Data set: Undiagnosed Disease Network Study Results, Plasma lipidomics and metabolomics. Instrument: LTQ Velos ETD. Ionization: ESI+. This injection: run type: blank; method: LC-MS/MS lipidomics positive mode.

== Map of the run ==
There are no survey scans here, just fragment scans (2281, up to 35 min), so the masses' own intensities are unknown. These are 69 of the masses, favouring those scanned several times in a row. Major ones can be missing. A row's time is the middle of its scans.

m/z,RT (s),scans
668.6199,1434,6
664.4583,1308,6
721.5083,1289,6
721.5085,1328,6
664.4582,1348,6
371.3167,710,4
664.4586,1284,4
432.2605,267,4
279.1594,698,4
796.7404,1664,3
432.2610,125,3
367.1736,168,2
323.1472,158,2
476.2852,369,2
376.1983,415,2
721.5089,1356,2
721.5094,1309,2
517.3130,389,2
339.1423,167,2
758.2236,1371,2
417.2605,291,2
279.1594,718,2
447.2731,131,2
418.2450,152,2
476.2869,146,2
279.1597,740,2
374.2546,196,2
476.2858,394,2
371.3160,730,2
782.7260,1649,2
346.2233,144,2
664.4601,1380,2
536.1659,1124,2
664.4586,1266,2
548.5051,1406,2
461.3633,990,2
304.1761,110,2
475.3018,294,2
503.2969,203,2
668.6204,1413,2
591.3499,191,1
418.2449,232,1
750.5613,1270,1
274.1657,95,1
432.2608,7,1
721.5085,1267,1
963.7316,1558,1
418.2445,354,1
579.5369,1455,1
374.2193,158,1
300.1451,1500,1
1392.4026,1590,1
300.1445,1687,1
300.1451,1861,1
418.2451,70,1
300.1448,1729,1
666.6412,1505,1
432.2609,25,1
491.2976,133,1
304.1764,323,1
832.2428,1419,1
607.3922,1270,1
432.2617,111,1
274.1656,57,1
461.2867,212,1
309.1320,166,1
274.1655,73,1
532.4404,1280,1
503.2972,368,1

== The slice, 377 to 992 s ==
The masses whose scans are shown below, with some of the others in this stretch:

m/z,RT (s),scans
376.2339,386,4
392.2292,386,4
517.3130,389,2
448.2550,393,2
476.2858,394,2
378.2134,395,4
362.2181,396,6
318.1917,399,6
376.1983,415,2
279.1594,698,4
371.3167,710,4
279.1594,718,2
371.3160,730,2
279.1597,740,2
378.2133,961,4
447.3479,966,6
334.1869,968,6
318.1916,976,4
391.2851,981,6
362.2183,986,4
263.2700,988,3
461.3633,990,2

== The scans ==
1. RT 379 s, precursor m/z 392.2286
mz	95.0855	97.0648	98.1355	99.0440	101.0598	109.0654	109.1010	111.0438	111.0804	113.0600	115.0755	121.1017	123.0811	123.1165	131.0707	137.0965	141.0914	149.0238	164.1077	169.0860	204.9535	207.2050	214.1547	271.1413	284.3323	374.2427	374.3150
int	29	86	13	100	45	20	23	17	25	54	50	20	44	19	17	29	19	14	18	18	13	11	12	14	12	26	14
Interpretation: Ion formula probably C18H34NO8+.
Fragment ions:
  271.1413: C13H21NO5+•
  169.0860: C9H13O3+
  164.1077: C10H14NO+
  149.0238: C8H5O3+
  141.0914: C8H13O2+
  137.0965: C9H13O+
  131.0707: C6H11O3+
  123.1165: C9H15+
  123.0811: C8H11O+
  121.1017: C9H13+
  115.0755: C6H11O2+
  113.0600: C6H9O2+
  111.0804: C7H11O+
  111.0438: C6H7O2+
  109.1010: C8H13+
  109.0654: C7H9O+
  101.0598: C5H9O2+
  99.0440: C5H7O2+
  97.0648: C6H9O+
  95.0855: C7H11+

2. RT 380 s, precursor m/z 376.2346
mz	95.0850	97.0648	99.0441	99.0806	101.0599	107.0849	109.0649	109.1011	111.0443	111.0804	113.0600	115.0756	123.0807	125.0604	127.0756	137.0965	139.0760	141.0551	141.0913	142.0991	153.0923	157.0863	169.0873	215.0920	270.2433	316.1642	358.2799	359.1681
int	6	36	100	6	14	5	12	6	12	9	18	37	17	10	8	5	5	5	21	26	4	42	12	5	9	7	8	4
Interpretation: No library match. Tentative formulas, best first: C18H34NO7+, score 0.38. Small ions: 157.0863 C8H13O3+, 141.0913 C8H13O2+, 127.0756 C7H11O2+, 125.0604 C7H9O2+, 123.0807 C8H11O+, 115.0756 C6H11O2+, 113.0600 C6H9O2+, 111.0804 C7H11O+, 111.0443 C6H7O2+, 109.1011 C8H13+, 109.0649 C7H9O+, 101.0599 C5H9O2+, 99.0806 C6H11O+, 99.0441 C5H7O2+, 97.0648 C6H9O+.

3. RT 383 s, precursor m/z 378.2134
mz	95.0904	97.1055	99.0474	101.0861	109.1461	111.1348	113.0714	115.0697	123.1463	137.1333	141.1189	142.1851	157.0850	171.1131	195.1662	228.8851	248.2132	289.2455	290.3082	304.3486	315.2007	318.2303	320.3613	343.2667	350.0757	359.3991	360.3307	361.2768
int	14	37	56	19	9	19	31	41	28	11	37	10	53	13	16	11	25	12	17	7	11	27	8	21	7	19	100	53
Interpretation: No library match. Formula: undetermined. Small ions: 171.1131 C8H15N2O2+, 113.0714 C5H9N2O+.

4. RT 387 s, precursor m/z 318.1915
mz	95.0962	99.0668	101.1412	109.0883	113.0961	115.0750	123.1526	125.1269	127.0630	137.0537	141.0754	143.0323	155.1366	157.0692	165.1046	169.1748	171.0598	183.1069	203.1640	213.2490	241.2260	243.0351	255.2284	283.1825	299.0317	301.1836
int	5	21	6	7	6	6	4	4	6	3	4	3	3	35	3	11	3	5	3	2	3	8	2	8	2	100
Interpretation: Ion formula C15H28NO6+; adduct and structure open. This scan alone may not settle the call. Much of the strong signal is not assigned to this ion.

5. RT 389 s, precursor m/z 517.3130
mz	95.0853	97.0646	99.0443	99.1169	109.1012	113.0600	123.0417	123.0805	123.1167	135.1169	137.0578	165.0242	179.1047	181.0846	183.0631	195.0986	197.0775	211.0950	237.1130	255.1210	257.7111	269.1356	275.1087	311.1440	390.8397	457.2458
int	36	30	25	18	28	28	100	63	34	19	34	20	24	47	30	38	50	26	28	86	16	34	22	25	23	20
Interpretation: Ion formula probably C25H45N2O9+. This ion alone may not settle the call.
Fragment ions:
  275.1087: C7H19N2O9+
  269.1356: C9H21N2O7+
  237.1130: C13H17O4+
  197.0775: C5H13N2O6+
  195.0986: C6H15N2O5+
  135.1169: C10H15+
  123.1167: C9H15+
  123.0805: C8H11O+
  113.0600: C6H9O2+
  109.1012: C8H13+
  99.1169: C7H15+
  99.0443: C5H7O2+
  97.0646: C6H9O+
  95.0853: C7H11+

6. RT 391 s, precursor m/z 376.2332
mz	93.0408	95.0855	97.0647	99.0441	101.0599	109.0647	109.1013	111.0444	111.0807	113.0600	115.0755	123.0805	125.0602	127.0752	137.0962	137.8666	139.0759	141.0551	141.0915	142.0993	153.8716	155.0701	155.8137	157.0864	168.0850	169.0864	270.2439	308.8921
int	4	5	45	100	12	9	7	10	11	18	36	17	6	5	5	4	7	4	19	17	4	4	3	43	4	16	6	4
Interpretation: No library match. Tentative formulas, best first: C18H34NO7+, score 0.64. If C18H34NO7+: peaks explained: 270.2439 C16H32NO2+, 169.0864 C9H13O3+, 157.0864 C8H13O3+, 155.0701 C8H11O3+, 141.0915 C8H13O2+, 141.0551 C7H9O3+, 139.0759 C8H11O2+, 137.0962 C9H13O+, 127.0752 C7H11O2+, 125.0602 C7H9O2+, 123.0805 C8H11O+, 115.0755 C6H11O2+, 113.0600 C6H9O2+, 111.0807 C7H11O+, 111.0444 C6H7O2+, 109.1013 C8H13+, 109.0647 C7H9O+, 101.0599 C5H9O2+, 99.0441 C5H7O2+, 97.0647 C6H9O+, 95.0855 C7H11+.

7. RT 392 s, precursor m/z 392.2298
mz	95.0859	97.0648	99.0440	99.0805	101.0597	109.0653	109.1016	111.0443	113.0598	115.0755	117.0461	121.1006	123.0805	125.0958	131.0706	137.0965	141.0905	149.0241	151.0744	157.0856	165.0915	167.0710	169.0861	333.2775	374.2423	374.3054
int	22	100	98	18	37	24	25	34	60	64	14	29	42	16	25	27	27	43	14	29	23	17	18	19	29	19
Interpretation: Ion formula probably C18H34NO8+.
Fragment ions:
  169.0861: C9H13O3+
  167.0710: C9H11O3+
  165.0915: C10H13O2+
  157.0856: C8H13O3+
  149.0241: C8H5O3+
  141.0905: C8H13O2+
  137.0965: C9H13O+
  131.0706: C6H11O3+
  125.0958: C8H13O+
  123.0805: C8H11O+
  121.1006: C9H13+
  115.0755: C6H11O2+
  113.0598: C6H9O2+
  111.0443: C6H7O2+
  109.1016: C8H13+
  109.0653: C7H9O+
  101.0597: C5H9O2+
  99.0805: C6H11O+
  99.0440: C5H7O2+
  97.0648: C6H9O+
  95.0859: C7H11+

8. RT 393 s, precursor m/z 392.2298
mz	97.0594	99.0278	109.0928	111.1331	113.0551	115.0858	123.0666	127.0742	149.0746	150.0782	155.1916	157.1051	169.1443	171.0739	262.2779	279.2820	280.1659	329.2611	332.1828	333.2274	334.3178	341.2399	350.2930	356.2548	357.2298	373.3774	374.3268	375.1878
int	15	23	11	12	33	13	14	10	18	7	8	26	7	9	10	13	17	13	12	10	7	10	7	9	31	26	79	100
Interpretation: Ion formula probably C18H34NO8+. This scan alone may not settle the call.

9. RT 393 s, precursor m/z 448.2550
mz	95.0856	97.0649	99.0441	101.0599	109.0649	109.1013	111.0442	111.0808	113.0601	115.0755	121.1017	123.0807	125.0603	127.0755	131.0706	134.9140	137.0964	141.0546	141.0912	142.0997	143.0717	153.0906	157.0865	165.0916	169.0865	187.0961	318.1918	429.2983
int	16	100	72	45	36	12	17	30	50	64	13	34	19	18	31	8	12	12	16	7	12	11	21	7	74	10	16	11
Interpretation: Ion formula probably C21H38NO9+.
Fragment ions:
  318.1918: C15H28NO6+ (loss of C6H10O3)
  187.0961: C9H15O4+
  169.0865: C9H13O3+
  165.0916: C10H13O2+
  157.0865: C8H13O3+
  153.0906: C9H13O2+
  141.0912: C8H13O2+
  141.0546: C7H9O3+
  137.0964: C9H13O+
  131.0706: C6H11O3+
  127.0755: C7H11O2+
  125.0603: C7H9O2+
  123.0807: C8H11O+
  121.1017: C9H13+
  115.0755: C6H11O2+
  113.0601: C6H9O2+
  111.0808: C7H11O+
  111.0442: C6H7O2+
  109.1013: C8H13+
  109.0649: C7H9O+
  101.0599: C5H9O2+
  99.0441: C5H7O2+
  97.0649: C6H9O+
  95.0856: C7H11+

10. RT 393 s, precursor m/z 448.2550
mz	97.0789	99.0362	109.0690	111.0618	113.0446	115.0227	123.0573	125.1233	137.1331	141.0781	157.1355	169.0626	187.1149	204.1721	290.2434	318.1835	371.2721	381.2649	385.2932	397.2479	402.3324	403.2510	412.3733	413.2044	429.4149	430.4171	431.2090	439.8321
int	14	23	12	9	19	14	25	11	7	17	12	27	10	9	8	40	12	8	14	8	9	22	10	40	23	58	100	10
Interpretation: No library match. Formula: undetermined. Small ions: 137.1331 C10H17+.

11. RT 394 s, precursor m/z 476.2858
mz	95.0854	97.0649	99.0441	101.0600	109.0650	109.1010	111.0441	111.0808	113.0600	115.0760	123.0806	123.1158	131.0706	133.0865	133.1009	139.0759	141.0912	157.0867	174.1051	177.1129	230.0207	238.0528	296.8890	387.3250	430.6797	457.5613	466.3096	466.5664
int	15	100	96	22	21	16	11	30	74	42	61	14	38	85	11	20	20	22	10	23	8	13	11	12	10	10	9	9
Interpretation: Ion formula probably C23H42NO9+. This scan alone may not settle the call.
Fragment ions:
  177.1129: C8H17O4+
  174.1051: C12H14O+•
  157.0867: C8H13O3+
  141.0912: C8H13O2+
  139.0759: C8H11O2+
  133.1009: C10H13+
  133.0865: C6H13O3+
  131.0706: C6H11O3+
  123.0806: C8H11O+
  115.0760: C6H11O2+
  113.0600: C6H9O2+
  111.0808: C7H11O+
  111.0441: C6H7O2+
  109.1010: C8H13+
  109.0650: C7H9O+
  101.0600: C5H9O2+
  99.0441: C5H7O2+
  97.0649: C6H9O+
  95.0854: C7H11+

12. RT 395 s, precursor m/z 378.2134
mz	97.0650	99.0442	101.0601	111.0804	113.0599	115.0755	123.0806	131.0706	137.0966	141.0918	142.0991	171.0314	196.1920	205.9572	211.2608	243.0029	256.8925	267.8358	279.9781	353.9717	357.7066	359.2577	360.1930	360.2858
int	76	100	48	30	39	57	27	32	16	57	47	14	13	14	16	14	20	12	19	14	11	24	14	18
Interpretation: Ion formula probably C17H32NO8+. This spectrum alone may not be enough to confirm it.
Fragment ions:
  141.0918: C8H13O2+
  137.0966: C9H13O+
  131.0706: C6H11O3+
  123.0806: C8H11O+
  115.0755: C6H11O2+
  113.0599: C6H9O2+
  111.0804: C7H11O+
  101.0601: C5H9O2+
  99.0442: C5H7O2+
  97.0650: C6H9O+

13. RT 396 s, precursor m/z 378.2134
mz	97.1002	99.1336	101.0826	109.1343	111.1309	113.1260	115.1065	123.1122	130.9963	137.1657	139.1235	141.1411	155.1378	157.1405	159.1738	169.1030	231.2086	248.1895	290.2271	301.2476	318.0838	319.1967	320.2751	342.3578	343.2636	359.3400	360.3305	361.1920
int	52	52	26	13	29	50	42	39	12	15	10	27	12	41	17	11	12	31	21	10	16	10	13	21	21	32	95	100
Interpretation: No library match. Formula: undetermined. Small ions: 139.1235 C8H15N2+, 101.0826 C3H9N4+.

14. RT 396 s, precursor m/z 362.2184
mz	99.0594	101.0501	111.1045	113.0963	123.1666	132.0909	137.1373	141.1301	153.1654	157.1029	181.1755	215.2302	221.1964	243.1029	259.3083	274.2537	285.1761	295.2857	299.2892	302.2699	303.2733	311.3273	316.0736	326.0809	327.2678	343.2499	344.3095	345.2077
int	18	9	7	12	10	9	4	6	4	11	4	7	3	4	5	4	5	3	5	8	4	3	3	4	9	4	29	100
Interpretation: Ion formula C17H32NO7+; adduct and structure open. This scan alone may not settle the call. Much of the strong signal is not assigned to this ion.

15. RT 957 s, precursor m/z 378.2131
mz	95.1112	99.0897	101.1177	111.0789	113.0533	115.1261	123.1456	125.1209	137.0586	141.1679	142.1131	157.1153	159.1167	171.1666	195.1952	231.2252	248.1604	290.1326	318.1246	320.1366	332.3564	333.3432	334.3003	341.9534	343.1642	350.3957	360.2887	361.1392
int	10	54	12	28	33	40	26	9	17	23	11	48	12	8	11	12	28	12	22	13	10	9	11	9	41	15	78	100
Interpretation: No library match. Formula: undetermined. Small ions: 159.1167 C12H15+.

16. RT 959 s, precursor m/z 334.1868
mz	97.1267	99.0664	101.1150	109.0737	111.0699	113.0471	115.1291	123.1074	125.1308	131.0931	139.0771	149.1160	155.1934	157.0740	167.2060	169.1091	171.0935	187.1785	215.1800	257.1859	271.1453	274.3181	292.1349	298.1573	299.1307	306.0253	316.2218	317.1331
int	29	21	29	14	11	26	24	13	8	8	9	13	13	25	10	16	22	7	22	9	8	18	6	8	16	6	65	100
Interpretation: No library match. Formula: undetermined. Small ions: 169.1091 C7H13N4O+, 99.0664 C3H7N4+.

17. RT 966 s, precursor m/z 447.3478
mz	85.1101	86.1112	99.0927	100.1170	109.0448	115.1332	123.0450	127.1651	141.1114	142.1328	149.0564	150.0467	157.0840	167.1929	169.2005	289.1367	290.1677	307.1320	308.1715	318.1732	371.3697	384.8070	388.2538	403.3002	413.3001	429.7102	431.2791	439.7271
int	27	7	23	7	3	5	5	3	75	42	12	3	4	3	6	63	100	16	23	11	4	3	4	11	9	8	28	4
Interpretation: Ion formula probably C28H47O4+. Much of the strong signal is not assigned to this ion.

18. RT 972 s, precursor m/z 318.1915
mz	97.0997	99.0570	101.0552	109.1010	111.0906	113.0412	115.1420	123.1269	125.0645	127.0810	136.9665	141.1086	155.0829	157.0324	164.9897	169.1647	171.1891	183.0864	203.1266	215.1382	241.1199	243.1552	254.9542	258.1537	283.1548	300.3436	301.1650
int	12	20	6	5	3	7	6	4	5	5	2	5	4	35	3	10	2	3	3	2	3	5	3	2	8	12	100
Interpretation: Ion formula probably C15H28NO6+.
Fragment ions:
  301.1650: C15H25O6+ (loss of NH3)
  283.1548: C15H23O5+ (loss of H2O + NH3)
  109.1010: C8H13+

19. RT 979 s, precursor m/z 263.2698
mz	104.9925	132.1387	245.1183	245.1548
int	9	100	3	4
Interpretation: Ion formula probably C14H35N2O2+.
Fragment ions:
  132.1387: C7H18NO+ (loss of C7H17NO)

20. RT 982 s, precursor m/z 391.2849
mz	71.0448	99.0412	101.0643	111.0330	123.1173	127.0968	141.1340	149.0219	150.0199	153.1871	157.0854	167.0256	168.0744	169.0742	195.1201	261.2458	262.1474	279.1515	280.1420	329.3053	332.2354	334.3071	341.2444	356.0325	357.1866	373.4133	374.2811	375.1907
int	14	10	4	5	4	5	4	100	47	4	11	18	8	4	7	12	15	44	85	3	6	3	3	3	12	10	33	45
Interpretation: Ion formula probably C24H39O4+. Much of the strong signal is not assigned to this ion.

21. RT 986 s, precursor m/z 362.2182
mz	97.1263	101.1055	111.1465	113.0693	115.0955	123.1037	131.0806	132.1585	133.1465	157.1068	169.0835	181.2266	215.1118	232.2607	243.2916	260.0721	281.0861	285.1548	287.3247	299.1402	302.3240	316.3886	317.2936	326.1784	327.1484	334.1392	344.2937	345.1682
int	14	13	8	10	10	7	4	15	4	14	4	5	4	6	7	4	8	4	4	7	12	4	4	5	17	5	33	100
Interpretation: Ion formula C17H32NO7+; adduct and structure open. This scan alone may not settle the call.

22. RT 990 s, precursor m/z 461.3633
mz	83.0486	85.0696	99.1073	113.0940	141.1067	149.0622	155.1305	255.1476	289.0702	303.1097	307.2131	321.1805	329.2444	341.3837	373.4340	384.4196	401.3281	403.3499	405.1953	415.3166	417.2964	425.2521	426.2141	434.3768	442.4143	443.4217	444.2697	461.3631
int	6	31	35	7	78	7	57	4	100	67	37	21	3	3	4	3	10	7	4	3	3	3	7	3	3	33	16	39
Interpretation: Ion formula probably C29H49O4+. This scan alone may not settle the call. Much of the strong signal is not assigned to this ion.

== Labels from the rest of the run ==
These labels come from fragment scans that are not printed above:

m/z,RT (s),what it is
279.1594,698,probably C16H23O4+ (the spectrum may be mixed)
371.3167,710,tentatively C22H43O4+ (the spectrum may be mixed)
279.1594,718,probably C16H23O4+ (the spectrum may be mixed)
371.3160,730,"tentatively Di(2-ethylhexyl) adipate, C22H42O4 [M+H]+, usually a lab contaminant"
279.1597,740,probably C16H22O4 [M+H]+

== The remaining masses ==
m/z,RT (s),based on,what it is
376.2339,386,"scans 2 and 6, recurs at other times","unknown (perhaps background, or a peak's tail)"
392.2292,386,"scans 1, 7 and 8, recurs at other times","tentatively C18H34NO8+ (perhaps background, or a peak's tail)"
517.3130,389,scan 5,tentatively C25H45N2O9+
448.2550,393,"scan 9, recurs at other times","tentatively C21H38NO9+ (perhaps background, or a peak's tail)"
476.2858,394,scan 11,tentatively C23H42NO9+
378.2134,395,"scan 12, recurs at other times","tentatively C17H32NO8+ (perhaps background, or a peak's tail)"
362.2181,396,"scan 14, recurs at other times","probably C17H32NO7+ (the spectrum may be mixed) (perhaps background, or a peak's tail)"
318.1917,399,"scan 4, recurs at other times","probably C15H28NO6+ (the spectrum may be mixed) (perhaps background, or a peak's tail)"
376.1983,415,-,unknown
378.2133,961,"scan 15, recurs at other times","unknown (perhaps background, or a peak's tail)"
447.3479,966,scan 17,tentatively C28H47O4+ (the spectrum may be mixed)
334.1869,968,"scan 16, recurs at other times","unknown (perhaps background, or a peak's tail)"
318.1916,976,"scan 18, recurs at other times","tentatively C15H28NO6+ (perhaps background, or a peak's tail)"
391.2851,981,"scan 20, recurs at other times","tentatively C24H39O4+ (the spectrum may be mixed) (perhaps background, or a peak's tail)"
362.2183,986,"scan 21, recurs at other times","probably C17H32NO7+ (perhaps background, or a peak's tail)"
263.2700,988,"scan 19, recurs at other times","tentatively C14H35N2O2+ (perhaps background, or a peak's tail)"
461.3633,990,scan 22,tentatively C29H49O4+ (the spectrum may be mixed)